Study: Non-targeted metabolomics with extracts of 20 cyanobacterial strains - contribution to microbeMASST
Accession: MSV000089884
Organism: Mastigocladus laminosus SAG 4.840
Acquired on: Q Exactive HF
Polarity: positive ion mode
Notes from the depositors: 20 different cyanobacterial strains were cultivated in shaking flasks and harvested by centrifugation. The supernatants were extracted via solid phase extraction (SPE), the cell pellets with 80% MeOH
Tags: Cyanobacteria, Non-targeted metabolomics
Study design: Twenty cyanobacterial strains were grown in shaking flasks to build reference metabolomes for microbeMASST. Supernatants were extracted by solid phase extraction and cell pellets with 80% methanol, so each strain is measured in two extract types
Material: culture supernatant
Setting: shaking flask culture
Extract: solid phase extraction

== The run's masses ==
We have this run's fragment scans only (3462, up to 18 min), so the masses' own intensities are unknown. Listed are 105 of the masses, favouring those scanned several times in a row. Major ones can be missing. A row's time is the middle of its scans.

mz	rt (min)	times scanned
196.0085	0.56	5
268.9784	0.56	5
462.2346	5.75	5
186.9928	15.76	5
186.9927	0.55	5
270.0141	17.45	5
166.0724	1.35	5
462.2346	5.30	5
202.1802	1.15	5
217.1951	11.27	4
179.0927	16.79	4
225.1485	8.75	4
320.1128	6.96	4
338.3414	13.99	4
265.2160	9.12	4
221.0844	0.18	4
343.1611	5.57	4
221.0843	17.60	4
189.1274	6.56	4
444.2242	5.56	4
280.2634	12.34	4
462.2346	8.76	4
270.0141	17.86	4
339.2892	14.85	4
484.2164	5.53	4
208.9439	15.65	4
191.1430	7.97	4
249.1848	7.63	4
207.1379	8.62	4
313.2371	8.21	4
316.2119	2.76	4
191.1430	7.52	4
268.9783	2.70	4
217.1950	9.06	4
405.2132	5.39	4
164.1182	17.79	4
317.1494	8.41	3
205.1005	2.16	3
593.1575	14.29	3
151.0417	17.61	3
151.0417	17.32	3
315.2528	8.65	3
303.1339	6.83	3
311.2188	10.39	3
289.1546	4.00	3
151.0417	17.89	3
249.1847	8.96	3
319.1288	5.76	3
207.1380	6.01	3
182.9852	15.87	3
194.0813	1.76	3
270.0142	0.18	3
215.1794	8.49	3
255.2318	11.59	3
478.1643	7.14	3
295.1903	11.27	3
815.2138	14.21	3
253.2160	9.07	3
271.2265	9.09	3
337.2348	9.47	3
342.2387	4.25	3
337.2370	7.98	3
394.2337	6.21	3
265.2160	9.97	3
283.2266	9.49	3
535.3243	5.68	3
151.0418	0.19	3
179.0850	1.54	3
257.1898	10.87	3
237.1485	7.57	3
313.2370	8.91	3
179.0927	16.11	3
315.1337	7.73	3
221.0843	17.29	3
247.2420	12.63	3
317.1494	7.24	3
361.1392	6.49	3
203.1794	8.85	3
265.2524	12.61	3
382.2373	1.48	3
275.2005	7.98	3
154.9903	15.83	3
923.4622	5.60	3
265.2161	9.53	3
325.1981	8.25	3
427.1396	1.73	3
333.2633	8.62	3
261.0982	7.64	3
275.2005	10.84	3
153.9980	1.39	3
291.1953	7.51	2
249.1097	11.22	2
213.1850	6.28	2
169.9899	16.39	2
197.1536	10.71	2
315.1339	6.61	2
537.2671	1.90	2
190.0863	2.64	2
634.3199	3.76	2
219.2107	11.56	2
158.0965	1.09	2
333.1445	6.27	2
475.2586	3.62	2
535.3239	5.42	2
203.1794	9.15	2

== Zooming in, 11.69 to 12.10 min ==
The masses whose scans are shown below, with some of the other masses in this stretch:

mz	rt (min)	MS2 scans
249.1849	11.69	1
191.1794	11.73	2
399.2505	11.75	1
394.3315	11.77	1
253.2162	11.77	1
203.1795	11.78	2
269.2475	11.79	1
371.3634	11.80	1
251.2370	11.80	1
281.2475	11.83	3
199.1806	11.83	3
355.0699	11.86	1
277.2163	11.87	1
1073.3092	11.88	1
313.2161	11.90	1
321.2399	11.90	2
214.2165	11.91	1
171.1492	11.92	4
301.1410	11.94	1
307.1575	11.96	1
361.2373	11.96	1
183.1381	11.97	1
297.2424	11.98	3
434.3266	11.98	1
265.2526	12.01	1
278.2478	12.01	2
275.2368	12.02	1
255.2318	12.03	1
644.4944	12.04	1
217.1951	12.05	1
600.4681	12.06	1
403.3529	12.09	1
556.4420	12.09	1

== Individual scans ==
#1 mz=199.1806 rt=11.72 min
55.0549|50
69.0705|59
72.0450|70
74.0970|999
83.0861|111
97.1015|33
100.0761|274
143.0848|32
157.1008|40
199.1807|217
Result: Likely formula C11H22N2O ([M+H]+, ion C11H23N2O+). Estimated probability 0.95. Likely class: Organic carbonic acids and derivatives.
Peak assignments:
- 55.0549 C4H7+ (loss of C7H16N2O)
- 69.0705 C5H9+ (loss of C6H14N2O)
- 72.0450 C3H6NO+ (loss of C8H17N)
- 74.0970 C4H12N+ (loss of C7H11NO)
- 83.0861 C6H11+ (loss of C5H12N2O)
- 100.0761 C5H10NO+ (loss of C6H13N)
- 199.1807 precursor
Structure candidates for C11H22N2O [M+H]+, most likely first:
- 0.20 3-cyclohexyl-1,1-diethylurea, CCN(CC)C(=O)NC1CCCCC1
- 0.80 other

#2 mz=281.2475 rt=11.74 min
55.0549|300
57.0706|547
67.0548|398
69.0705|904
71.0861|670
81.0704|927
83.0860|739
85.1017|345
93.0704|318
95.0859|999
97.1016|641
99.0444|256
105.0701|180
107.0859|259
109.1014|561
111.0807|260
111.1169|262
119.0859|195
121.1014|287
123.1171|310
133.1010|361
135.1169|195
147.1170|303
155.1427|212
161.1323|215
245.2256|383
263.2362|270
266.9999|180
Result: Ion formula C18H33O2+; adduct and structure open. Estimated probability 1.00. Likely class: Fatty Acyls.
Peak assignments:
- 55.0549 C4H7+
- 57.0706 C4H9+
- 67.0548 C5H7+
- 69.0705 C5H9+
- 71.0861 C5H11+
- 81.0704 C6H9+
- 83.0860 C6H11+ (loss of C12H22O2)
- 85.1017 C6H13+ (loss of C12H20O2)
- 93.0704 C7H9+ (loss of C11H24O2)
- 95.0859 C7H11+ (loss of C11H22O2)
- 97.1016 C7H13+ (loss of C11H20O2)
- 99.0444 C5H7O2+ (loss of C13H26)
- 105.0701 C8H9+
- 107.0859 C8H11+ (loss of C10H22O2)
- 109.1014 C8H13+ (loss of C10H20O2)
- 111.0807 C7H11O+ (loss of C11H22O)
- 111.1169 C8H15+ (loss of C10H18O2)
- 119.0859 C9H11+
- 121.1014 C9H13+ (loss of C9H20O2)
- 123.1171 C9H15+ (loss of C9H18O2)
- 133.1010 C10H13+
- 135.1169 C10H15+ (loss of C8H18O2)
- 147.1170 C11H15+
- 155.1427 C10H19O+ (loss of C8H14O)

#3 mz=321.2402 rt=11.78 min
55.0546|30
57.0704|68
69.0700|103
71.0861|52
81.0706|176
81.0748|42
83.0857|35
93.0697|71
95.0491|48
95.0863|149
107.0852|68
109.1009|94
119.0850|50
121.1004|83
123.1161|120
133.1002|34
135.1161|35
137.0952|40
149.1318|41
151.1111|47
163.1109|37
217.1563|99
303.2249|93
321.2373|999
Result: Fragments with one fitting formula: 95.0491 C6H7O+, 93.0697 C7H9+, 83.0857 C6H11+, 71.0861 C5H11+, 69.0700 C5H9+, 57.0704 C4H9+, 55.0546 C4H7+.

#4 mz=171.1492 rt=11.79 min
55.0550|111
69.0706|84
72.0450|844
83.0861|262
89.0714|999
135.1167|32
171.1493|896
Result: Likely formula C9H18N2O ([M+H]+, ion C9H19N2O+). Estimated probability 0.89.
Peak assignments:
- 55.0550 C4H7+ (loss of C5H12N2O)
- 69.0706 C5H9+ (loss of C4H10N2O)
- 72.0450 C3H6NO+ (loss of C6H13N)
- 83.0861 C6H11+ (loss of C3H8N2O)
- 89.0714 C3H9N2O+ (loss of C6H10)
- 171.1493 precursor
Structure candidates for C9H18N2O [M+H]+, most likely first:
- 0.28 3-Cyclohexyl-1,1-dimethylurea, CN(C)C(=O)NC1CCCCC1
- 0.72 other

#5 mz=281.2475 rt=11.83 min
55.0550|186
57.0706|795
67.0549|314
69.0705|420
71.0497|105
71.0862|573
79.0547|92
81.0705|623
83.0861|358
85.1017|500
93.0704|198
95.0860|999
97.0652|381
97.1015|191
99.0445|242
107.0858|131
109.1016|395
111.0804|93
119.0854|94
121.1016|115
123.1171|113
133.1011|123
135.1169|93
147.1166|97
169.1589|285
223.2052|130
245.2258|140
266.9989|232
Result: Ion formula C18H33O2+; adduct and structure open. Estimated probability 1.00.
Peak assignments:
- 55.0550 C4H7+
- 57.0706 C4H9+
- 67.0549 C5H7+
- 69.0705 C5H9+
- 71.0497 C4H7O+
- 71.0862 C5H11+
- 79.0547 C6H7+
- 81.0705 C6H9+
- 83.0861 C6H11+ (loss of C12H22O2)
- 85.1017 C6H13+ (loss of C12H20O2)
- 93.0704 C7H9+ (loss of C11H24O2)
- 95.0860 C7H11+ (loss of C11H22O2)
- 97.0652 C6H9O+ (loss of C12H24O)
- 97.1015 C7H13+ (loss of C11H20O2)
- 99.0445 C5H7O2+ (loss of C13H26)
- 107.0858 C8H11+ (loss of C10H22O2)
- 109.1016 C8H13+ (loss of C10H20O2)
- 111.0804 C7H11O+ (loss of C11H22O)
- 119.0854 C9H11+
- 121.1016 C9H13+ (loss of C9H20O2)
- 123.1171 C9H15+ (loss of C9H18O2)
- 133.1011 C10H13+
- 135.1169 C10H15+ (loss of C8H18O2)
- 147.1166 C11H15+
- 169.1589 C11H21O+ (loss of C7H12O)
- 223.2052 C15H27O+ (loss of C3H6O)

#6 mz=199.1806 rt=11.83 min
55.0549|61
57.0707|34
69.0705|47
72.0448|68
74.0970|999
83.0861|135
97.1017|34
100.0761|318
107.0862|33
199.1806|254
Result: Likely formula C11H22N2O ([M+H]+, ion C11H23N2O+). Estimated probability 0.95. Likely class: Organic carbonic acids and derivatives.
Peak assignments:
- 55.0549 C4H7+ (loss of C7H16N2O)
- 69.0705 C5H9+ (loss of C6H14N2O)
- 72.0448 C3H6NO+ (loss of C8H17N)
- 74.0970 C4H12N+ (loss of C7H11NO)
- 83.0861 C6H11+ (loss of C5H12N2O)
- 100.0761 C5H10NO+ (loss of C6H13N)
- 199.1806 precursor
Structure candidates for C11H22N2O [M+H]+, most likely first:
- 0.20 3-cyclohexyl-1,1-diethylurea, CCN(CC)C(=O)NC1CCCCC1
- 0.80 other

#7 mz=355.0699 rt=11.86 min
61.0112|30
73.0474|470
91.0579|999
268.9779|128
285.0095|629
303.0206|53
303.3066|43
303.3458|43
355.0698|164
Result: Reads as siloxane background ion. Estimated probability 0.95.

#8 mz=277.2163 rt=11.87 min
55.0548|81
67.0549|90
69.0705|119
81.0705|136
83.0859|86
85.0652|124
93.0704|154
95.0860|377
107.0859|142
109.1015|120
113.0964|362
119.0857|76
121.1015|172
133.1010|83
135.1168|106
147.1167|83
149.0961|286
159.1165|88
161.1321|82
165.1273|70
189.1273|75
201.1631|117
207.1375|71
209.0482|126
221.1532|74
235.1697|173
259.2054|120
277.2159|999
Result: Ion formula C18H29O2+; adduct and structure open. Estimated probability 1.00.
Peak assignments:
- 55.0548 C4H7+
- 67.0549 C5H7+
- 69.0705 C5H9+
- 81.0705 C6H9+ (loss of C12H20O2)
- 83.0859 C6H11+ (loss of C12H18O2)
- 85.0652 C5H9O+ (loss of C13H20O)
- 93.0704 C7H9+ (loss of C11H20O2)
- 95.0860 C7H11+ (loss of C11H18O2)
- 107.0859 C8H11+ (loss of C10H18O2)
- 109.1015 C8H13+ (loss of C10H16O2)
- 113.0964 C7H13O+ (loss of C11H16O)
- 119.0857 C9H11+ (loss of C9H18O2)
- 121.1015 C9H13+ (loss of C9H16O2)
- 133.1010 C10H13+ (loss of C8H16O2)
- 135.1168 C10H15+ (loss of C8H14O2)
- 147.1167 C11H15+ (loss of C7H14O2)
- 149.0961 C10H13O+ (loss of C8H16O)
- 159.1165 C12H15+ (loss of C6H14O2)
- 161.1321 C12H17+ (loss of C6H12O2)
- 165.1273 C11H17O+ (loss of C7H12O)
- 189.1273 C13H17O+ (loss of C5H12O)
- 207.1375 C13H19O2+ (loss of C5H10)
- 221.1532 C14H21O2+ (loss of C4H8)
- 235.1697 C15H23O2+ (loss of C3H6)
- 259.2054 C18H27O+ (loss of H2O)
- 277.2159 precursor

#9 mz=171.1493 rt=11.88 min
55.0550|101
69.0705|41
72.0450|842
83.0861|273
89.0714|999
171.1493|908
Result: Likely formula C9H18N2O ([M+H]+, ion C9H19N2O+). Estimated probability 0.90.
Peak assignments:
- 55.0550 C4H7+ (loss of C5H12N2O)
- 69.0705 C5H9+ (loss of C4H10N2O)
- 72.0450 C3H6NO+ (loss of C6H13N)
- 83.0861 C6H11+ (loss of C3H8N2O)
- 89.0714 C3H9N2O+ (loss of C6H10)
- 171.1493 precursor
Structure candidates for C9H18N2O [M+H]+, most likely first:
- 0.28 3-Cyclohexyl-1,1-dimethylurea, CN(C)C(=O)NC1CCCCC1
- 0.72 other

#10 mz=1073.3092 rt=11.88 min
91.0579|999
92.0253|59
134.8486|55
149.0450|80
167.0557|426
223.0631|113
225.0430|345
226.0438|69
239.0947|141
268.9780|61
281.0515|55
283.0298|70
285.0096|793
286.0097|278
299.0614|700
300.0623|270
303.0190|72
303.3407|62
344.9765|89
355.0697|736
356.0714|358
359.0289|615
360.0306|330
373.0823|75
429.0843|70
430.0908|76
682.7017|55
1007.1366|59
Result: Reads as siloxane background ion. Estimated probability 0.95.

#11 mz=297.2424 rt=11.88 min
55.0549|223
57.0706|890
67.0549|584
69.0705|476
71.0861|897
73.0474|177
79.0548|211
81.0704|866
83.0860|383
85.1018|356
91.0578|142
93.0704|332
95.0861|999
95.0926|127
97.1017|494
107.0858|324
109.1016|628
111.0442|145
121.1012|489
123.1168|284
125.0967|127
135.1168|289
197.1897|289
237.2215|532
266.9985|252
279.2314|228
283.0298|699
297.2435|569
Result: Ion formula C18H33O3+; adduct and structure open. Estimated probability 1.00.
Peak assignments:
- 55.0549 C4H7+
- 57.0706 C4H9+
- 67.0549 C5H7+
- 69.0705 C5H9+
- 71.0861 C5H11+
- 79.0548 C6H7+
- 81.0704 C6H9+
- 83.0860 C6H11+
- 85.1018 C6H13+
- 93.0704 C7H9+
- 95.0861 C7H11+
- 97.1017 C7H13+
- 107.0858 C8H11+ (loss of C10H22O3)
- 109.1016 C8H13+ (loss of C10H20O3)
- 111.0442 C6H7O2+ (loss of C12H26O)
- 121.1012 C9H13+ (loss of C9H20O3)
- 123.1168 C9H15+ (loss of C9H18O3)
- 125.0967 C8H13O+ (loss of C10H20O2)
- 135.1168 C10H15+ (loss of C8H18O3)
- 197.1897 C13H25O+ (loss of C5H8O2)
- 237.2215 C16H29O+ (loss of C2H4O2)
- 297.2435 precursor

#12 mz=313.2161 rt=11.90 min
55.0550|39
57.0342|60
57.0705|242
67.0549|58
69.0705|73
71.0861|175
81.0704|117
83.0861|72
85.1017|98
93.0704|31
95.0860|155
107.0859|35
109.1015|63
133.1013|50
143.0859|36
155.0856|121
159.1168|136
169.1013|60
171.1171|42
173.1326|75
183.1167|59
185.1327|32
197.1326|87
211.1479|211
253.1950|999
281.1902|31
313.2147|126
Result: Ion formula C21H29O2+; adduct and structure open. Estimated probability 1.00.
Peak assignments:
- 57.0342 C3H5O+
- 57.0705 C4H9+
- 67.0549 C5H7+
- 69.0705 C5H9+
- 71.0861 C5H11+
- 81.0704 C6H9+
- 83.0861 C6H11+
- 85.1017 C6H13+
- 95.0860 C7H11+
- 109.1015 C8H13+
- 133.1013 C10H13+ (loss of C11H16O2)
- 155.0856 C12H11+ (loss of C9H18O2)
- 159.1168 C12H15+ (loss of C9H14O2)
- 169.1013 C13H13+ (loss of C8H16O2)
- 171.1171 C13H15+ (loss of C8H14O2)
- 173.1326 C13H17+ (loss of C8H12O2)
- 183.1167 C14H15+ (loss of C7H14O2)
- 197.1326 C15H17+ (loss of C6H12O2)
- 211.1479 C16H19+ (loss of C5H10O2)
- 253.1950 C19H25+ (loss of C2H4O2)
- 313.2147 precursor

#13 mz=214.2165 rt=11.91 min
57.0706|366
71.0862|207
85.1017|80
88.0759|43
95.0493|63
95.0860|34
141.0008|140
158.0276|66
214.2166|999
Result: Likely formula C13H27NO ([M+H]+, ion C13H28NO+). Estimated probability 0.96.
Peak assignments:
- 57.0706 C4H9+ (loss of C9H19NO)
- 71.0862 C5H11+ (loss of C8H17NO)
- 85.1017 C6H13+ (loss of C7H15NO)
- 88.0759 C4H10NO+ (loss of C9H18)
- 95.0860 C7H11+
- 214.2166 precursor

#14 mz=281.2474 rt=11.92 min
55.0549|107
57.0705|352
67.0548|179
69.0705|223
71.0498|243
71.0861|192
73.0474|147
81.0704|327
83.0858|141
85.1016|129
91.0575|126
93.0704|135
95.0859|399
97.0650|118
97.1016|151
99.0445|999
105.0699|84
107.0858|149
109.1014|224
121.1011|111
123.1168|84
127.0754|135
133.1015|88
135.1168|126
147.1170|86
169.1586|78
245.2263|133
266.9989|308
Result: Ion formula C18H33O2+; adduct and structure open. Estimated probability 1.00.
Peak assignments:
- 55.0549 C4H7+
- 57.0705 C4H9+
- 67.0548 C5H7+
- 69.0705 C5H9+
- 71.0498 C4H7O+
- 71.0861 C5H11+
- 81.0704 C6H9+
- 83.0858 C6H11+ (loss of C12H22O2)
- 85.1016 C6H13+ (loss of C12H20O2)
- 93.0704 C7H9+ (loss of C11H24O2)
- 95.0859 C7H11+ (loss of C11H22O2)
- 97.0650 C6H9O+ (loss of C12H24O)
- 97.1016 C7H13+ (loss of C11H20O2)
- 99.0445 C5H7O2+ (loss of C13H26)
- 105.0699 C8H9+
- 107.0858 C8H11+ (loss of C10H22O2)
- 109.1014 C8H13+ (loss of C10H20O2)
- 121.1011 C9H13+ (loss of C9H20O2)
- 123.1168 C9H15+ (loss of C9H18O2)
- 127.0754 C7H11O2+ (loss of C11H22)
- 133.1015 C10H13+
- 135.1168 C10H15+ (loss of C8H18O2)
- 147.1170 C11H15+
- 169.1586 C11H21O+ (loss of C7H12O)
- 245.2263 C18H29+ (loss of 2 H2O)
Structure candidates for C18H32O2 [M+H]+, most likely first:
- 0.06 octadec-9-ene-2,5-dione, CCCCCCCCC=CCCCC(=O)CCC(C)=O
- 0.94 other

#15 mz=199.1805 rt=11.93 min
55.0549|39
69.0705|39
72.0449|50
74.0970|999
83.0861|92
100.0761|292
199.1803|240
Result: Likely formula C11H22N2O ([M+H]+, ion C11H23N2O+). Estimated probability 0.96. Likely class: Organic carbonic acids and derivatives.
Peak assignments:
- 72.0449 C3H6NO+ (loss of C8H17N)
- 74.0970 C4H12N+ (loss of C7H11NO)
- 83.0861 C6H11+ (loss of C5H12N2O)
- 100.0761 C5H10NO+ (loss of C6H13N)
- 199.1803 precursor
Structure candidates for C11H22N2O [M+H]+, most likely first:
- 0.20 3-cyclohexyl-1,1-diethylurea, CCN(CC)C(=O)NC1CCCCC1
- 0.80 other

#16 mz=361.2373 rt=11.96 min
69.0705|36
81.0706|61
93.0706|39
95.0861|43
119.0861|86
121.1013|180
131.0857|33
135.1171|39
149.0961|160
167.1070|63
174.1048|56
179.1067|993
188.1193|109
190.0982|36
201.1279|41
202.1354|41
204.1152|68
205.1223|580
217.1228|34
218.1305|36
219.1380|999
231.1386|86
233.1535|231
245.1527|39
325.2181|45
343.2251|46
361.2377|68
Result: Likely formula C22H32O4 ([M+H]+, ion C22H33O4+). Estimated probability 0.82.
Peak assignments:
- 81.0706 C6H9+
- 95.0861 C7H11+
- 119.0861 C9H11+
- 121.1013 C9H13+
- 149.0961 C10H13O+
- 167.1070 C10H15O2+ (loss of C12H18O2)
- 179.1067 C11H15O2+ (loss of C11H18O2)
- 188.1193 C13H16O+•
- 201.1279 C14H17O+ (loss of C8H16O3)
- 205.1223 C13H17O2+ (loss of C9H16O2)
- 219.1380 C14H19O2+ (loss of C8H14O2)
- 231.1386 C15H19O2+ (loss of C7H14O2)
- 233.1535 C15H21O2+ (loss of C7H12O2)
- 361.2377 precursor

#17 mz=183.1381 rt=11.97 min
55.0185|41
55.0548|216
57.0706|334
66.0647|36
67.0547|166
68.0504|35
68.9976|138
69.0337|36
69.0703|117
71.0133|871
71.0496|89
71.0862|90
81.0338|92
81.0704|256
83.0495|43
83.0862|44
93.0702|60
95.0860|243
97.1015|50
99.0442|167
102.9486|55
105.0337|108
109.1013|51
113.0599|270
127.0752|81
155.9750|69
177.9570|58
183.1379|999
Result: Likely formula C11H18O2 ([M+H]+, ion C11H19O2+). Estimated probability 0.94.
Peak assignments:
- 55.0185 C3H3O+ (loss of C8H16O)
- 55.0548 C4H7+ (loss of C7H12O2)
- 57.0706 C4H9+ (loss of C7H10O2)
- 67.0547 C5H7+ (loss of C6H12O2)
- 68.9976 C3HO2+ (loss of C8H18)
- 69.0337 C4H5O+ (loss of C7H14O)
- 69.0703 C5H9+ (loss of C6H10O2)
- 71.0133 C3H3O2+ (loss of C8H16)
- 71.0496 C4H7O+ (loss of C7H12O)
- 71.0862 C5H11+ (loss of C6H8O2)
- 81.0338 C5H5O+ (loss of C6H14O)
- 81.0704 C6H9+ (loss of C5H10O2)
- 83.0495 C5H7O+ (loss of C6H12O)
- 83.0862 C6H11+ (loss of C5H8O2)
- 93.0702 C7H9+ (loss of C4H10O2)
- 95.0860 C7H11+ (loss of C4H8O2)
- 97.1015 C7H13+ (loss of C4H6O2)
- 99.0442 C5H7O2+ (loss of C6H12)
- 109.1013 C8H13+ (loss of C3H6O2)
- 113.0599 C6H9O2+ (loss of C5H10)
- 127.0752 C7H11O2+ (loss of C4H8)
- 183.1379 precursor
Structure candidates for C11H18O2 [M+H]+, most likely first:
- 0.18 2-hexyl-2,3-dihydropyran-4-one, CCCCCCC1CC(=O)C=CO1
- 0.04 4-hexyl-3-hydroxycyclopent-2-en-1-one, CCCCCCC1CC(=O)C=C1O
- 0.04 3-methyl-2-pentyl-2,3-dihydropyran-4-one, CCCCCC1OC=CC(=O)C1C
- 0.04 2-methyl-2-pentyl-3H-pyran-4-one, CCCCCC1(C)CC(=O)C=CO1
- 0.70 other

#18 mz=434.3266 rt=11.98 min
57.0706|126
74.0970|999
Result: Ranked ion formulas (unconfirmed): C26H44NO4+ 0.68. The first would be C26H43NO4 as [M+H]+. If C26H44NO4+: assigned ions: 74.0970 C4H12N+, 57.0706 C4H9+.

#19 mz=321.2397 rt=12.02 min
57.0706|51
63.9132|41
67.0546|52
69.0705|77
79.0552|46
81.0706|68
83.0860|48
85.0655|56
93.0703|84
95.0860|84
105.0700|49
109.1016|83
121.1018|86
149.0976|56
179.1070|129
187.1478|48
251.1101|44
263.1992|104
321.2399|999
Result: Ion formula probably C18H34NaO3+. Another ion of the same compound would help confirm this. Estimated probability 0.78.
Peak assignments:
- 57.0706 C4H9+
- 67.0546 C5H7+
- 69.0705 C5H9+
- 79.0552 C6H7+
- 81.0706 C6H9+
- 83.0860 C6H11+
- 85.0655 C5H9O+
- 93.0703 C7H9+
- 95.0860 C7H11+
- 105.0700 C8H9+
- 109.1016 C8H13+
- 121.1018 C9H13+
- 263.1992 C15H28NaO2+ (loss of C3H6O)
- 321.2399 precursor

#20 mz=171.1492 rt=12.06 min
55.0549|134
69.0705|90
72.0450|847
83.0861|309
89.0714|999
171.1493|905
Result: Likely formula C9H18N2O ([M+H]+, ion C9H19N2O+). Estimated probability 0.92.
Peak assignments:
- 55.0549 C4H7+ (loss of C5H12N2O)
- 69.0705 C5H9+ (loss of C4H10N2O)
- 72.0450 C3H6NO+ (loss of C6H13N)
- 83.0861 C6H11+ (loss of C3H8N2O)
- 89.0714 C3H9N2O+ (loss of C6H10)
- 171.1493 precursor
Structure candidates for C9H18N2O [M+H]+, most likely first:
- 0.50 3-Cyclohexyl-1,1-dimethylurea, CN(C)C(=O)NC1CCCCC1
- 0.50 other

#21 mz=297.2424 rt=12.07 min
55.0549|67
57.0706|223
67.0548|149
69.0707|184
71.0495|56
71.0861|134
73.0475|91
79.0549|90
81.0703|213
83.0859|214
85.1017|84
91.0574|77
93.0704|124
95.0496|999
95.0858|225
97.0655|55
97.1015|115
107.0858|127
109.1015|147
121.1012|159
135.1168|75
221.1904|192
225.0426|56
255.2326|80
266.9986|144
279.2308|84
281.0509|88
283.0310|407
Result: Ion formula C18H33O3+; adduct and structure open. Estimated probability 0.92.
Peak assignments:
- 55.0549 C4H7+
- 57.0706 C4H9+
- 67.0548 C5H7+
- 69.0707 C5H9+
- 71.0495 C4H7O+
- 71.0861 C5H11+
- 79.0549 C6H7+
- 81.0703 C6H9+
- 83.0859 C6H11+
- 85.1017 C6H13+
- 93.0704 C7H9+
- 95.0496 C6H7O+
- 95.0858 C7H11+
- 97.0655 C6H9O+
- 97.1015 C7H13+
- 107.0858 C8H11+ (loss of C10H22O3)
- 109.1015 C8H13+ (loss of C10H20O3)
- 121.1012 C9H13+ (loss of C9H20O3)
- 135.1168 C10H15+ (loss of C8H18O3)
- 221.1904 C15H25O+ (loss of C3H8O2)
- 255.2326 C16H31O2+ (loss of C2H2O)

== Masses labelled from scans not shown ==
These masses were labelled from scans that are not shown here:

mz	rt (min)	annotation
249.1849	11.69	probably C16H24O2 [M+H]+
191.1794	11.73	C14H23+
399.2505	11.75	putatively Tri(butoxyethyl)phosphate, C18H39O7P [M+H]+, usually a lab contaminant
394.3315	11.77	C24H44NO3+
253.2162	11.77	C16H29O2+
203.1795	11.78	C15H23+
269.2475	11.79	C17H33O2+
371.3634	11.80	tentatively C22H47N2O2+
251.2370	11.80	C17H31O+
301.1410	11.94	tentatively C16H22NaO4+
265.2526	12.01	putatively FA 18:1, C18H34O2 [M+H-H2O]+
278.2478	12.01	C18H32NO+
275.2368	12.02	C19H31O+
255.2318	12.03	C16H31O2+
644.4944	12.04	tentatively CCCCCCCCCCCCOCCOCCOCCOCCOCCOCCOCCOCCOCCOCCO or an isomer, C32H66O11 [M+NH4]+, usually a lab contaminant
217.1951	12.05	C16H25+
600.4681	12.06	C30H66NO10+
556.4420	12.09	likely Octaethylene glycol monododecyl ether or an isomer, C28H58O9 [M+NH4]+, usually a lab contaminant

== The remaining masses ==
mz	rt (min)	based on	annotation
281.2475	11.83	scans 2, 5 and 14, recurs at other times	C18H33O2+ (perhaps background, or a peak's tail)
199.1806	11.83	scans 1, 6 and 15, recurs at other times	probably C11H22N2O [M+H]+ (perhaps background, or a peak's tail)
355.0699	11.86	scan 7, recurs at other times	probably a siloxane background ion (perhaps background, or a peak's tail)
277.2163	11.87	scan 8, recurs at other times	C18H29O2+ (perhaps background, or a peak's tail)
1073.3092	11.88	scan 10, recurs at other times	probably a siloxane background ion (perhaps background, or a peak's tail)
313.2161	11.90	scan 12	C21H29O2+
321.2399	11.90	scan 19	tentatively C18H34NaO3+
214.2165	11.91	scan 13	probably C13H27NO [M+H]+
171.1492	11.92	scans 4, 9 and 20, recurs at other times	probably C9H18N2O [M+H]+ (perhaps background, or a peak's tail)
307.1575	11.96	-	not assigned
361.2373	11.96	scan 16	probably C22H32O4 [M+H]+
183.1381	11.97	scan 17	probably C11H18O2 [M+H]+
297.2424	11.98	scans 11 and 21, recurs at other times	C18H33O3+ (perhaps background, or a peak's tail)
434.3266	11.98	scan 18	not assigned
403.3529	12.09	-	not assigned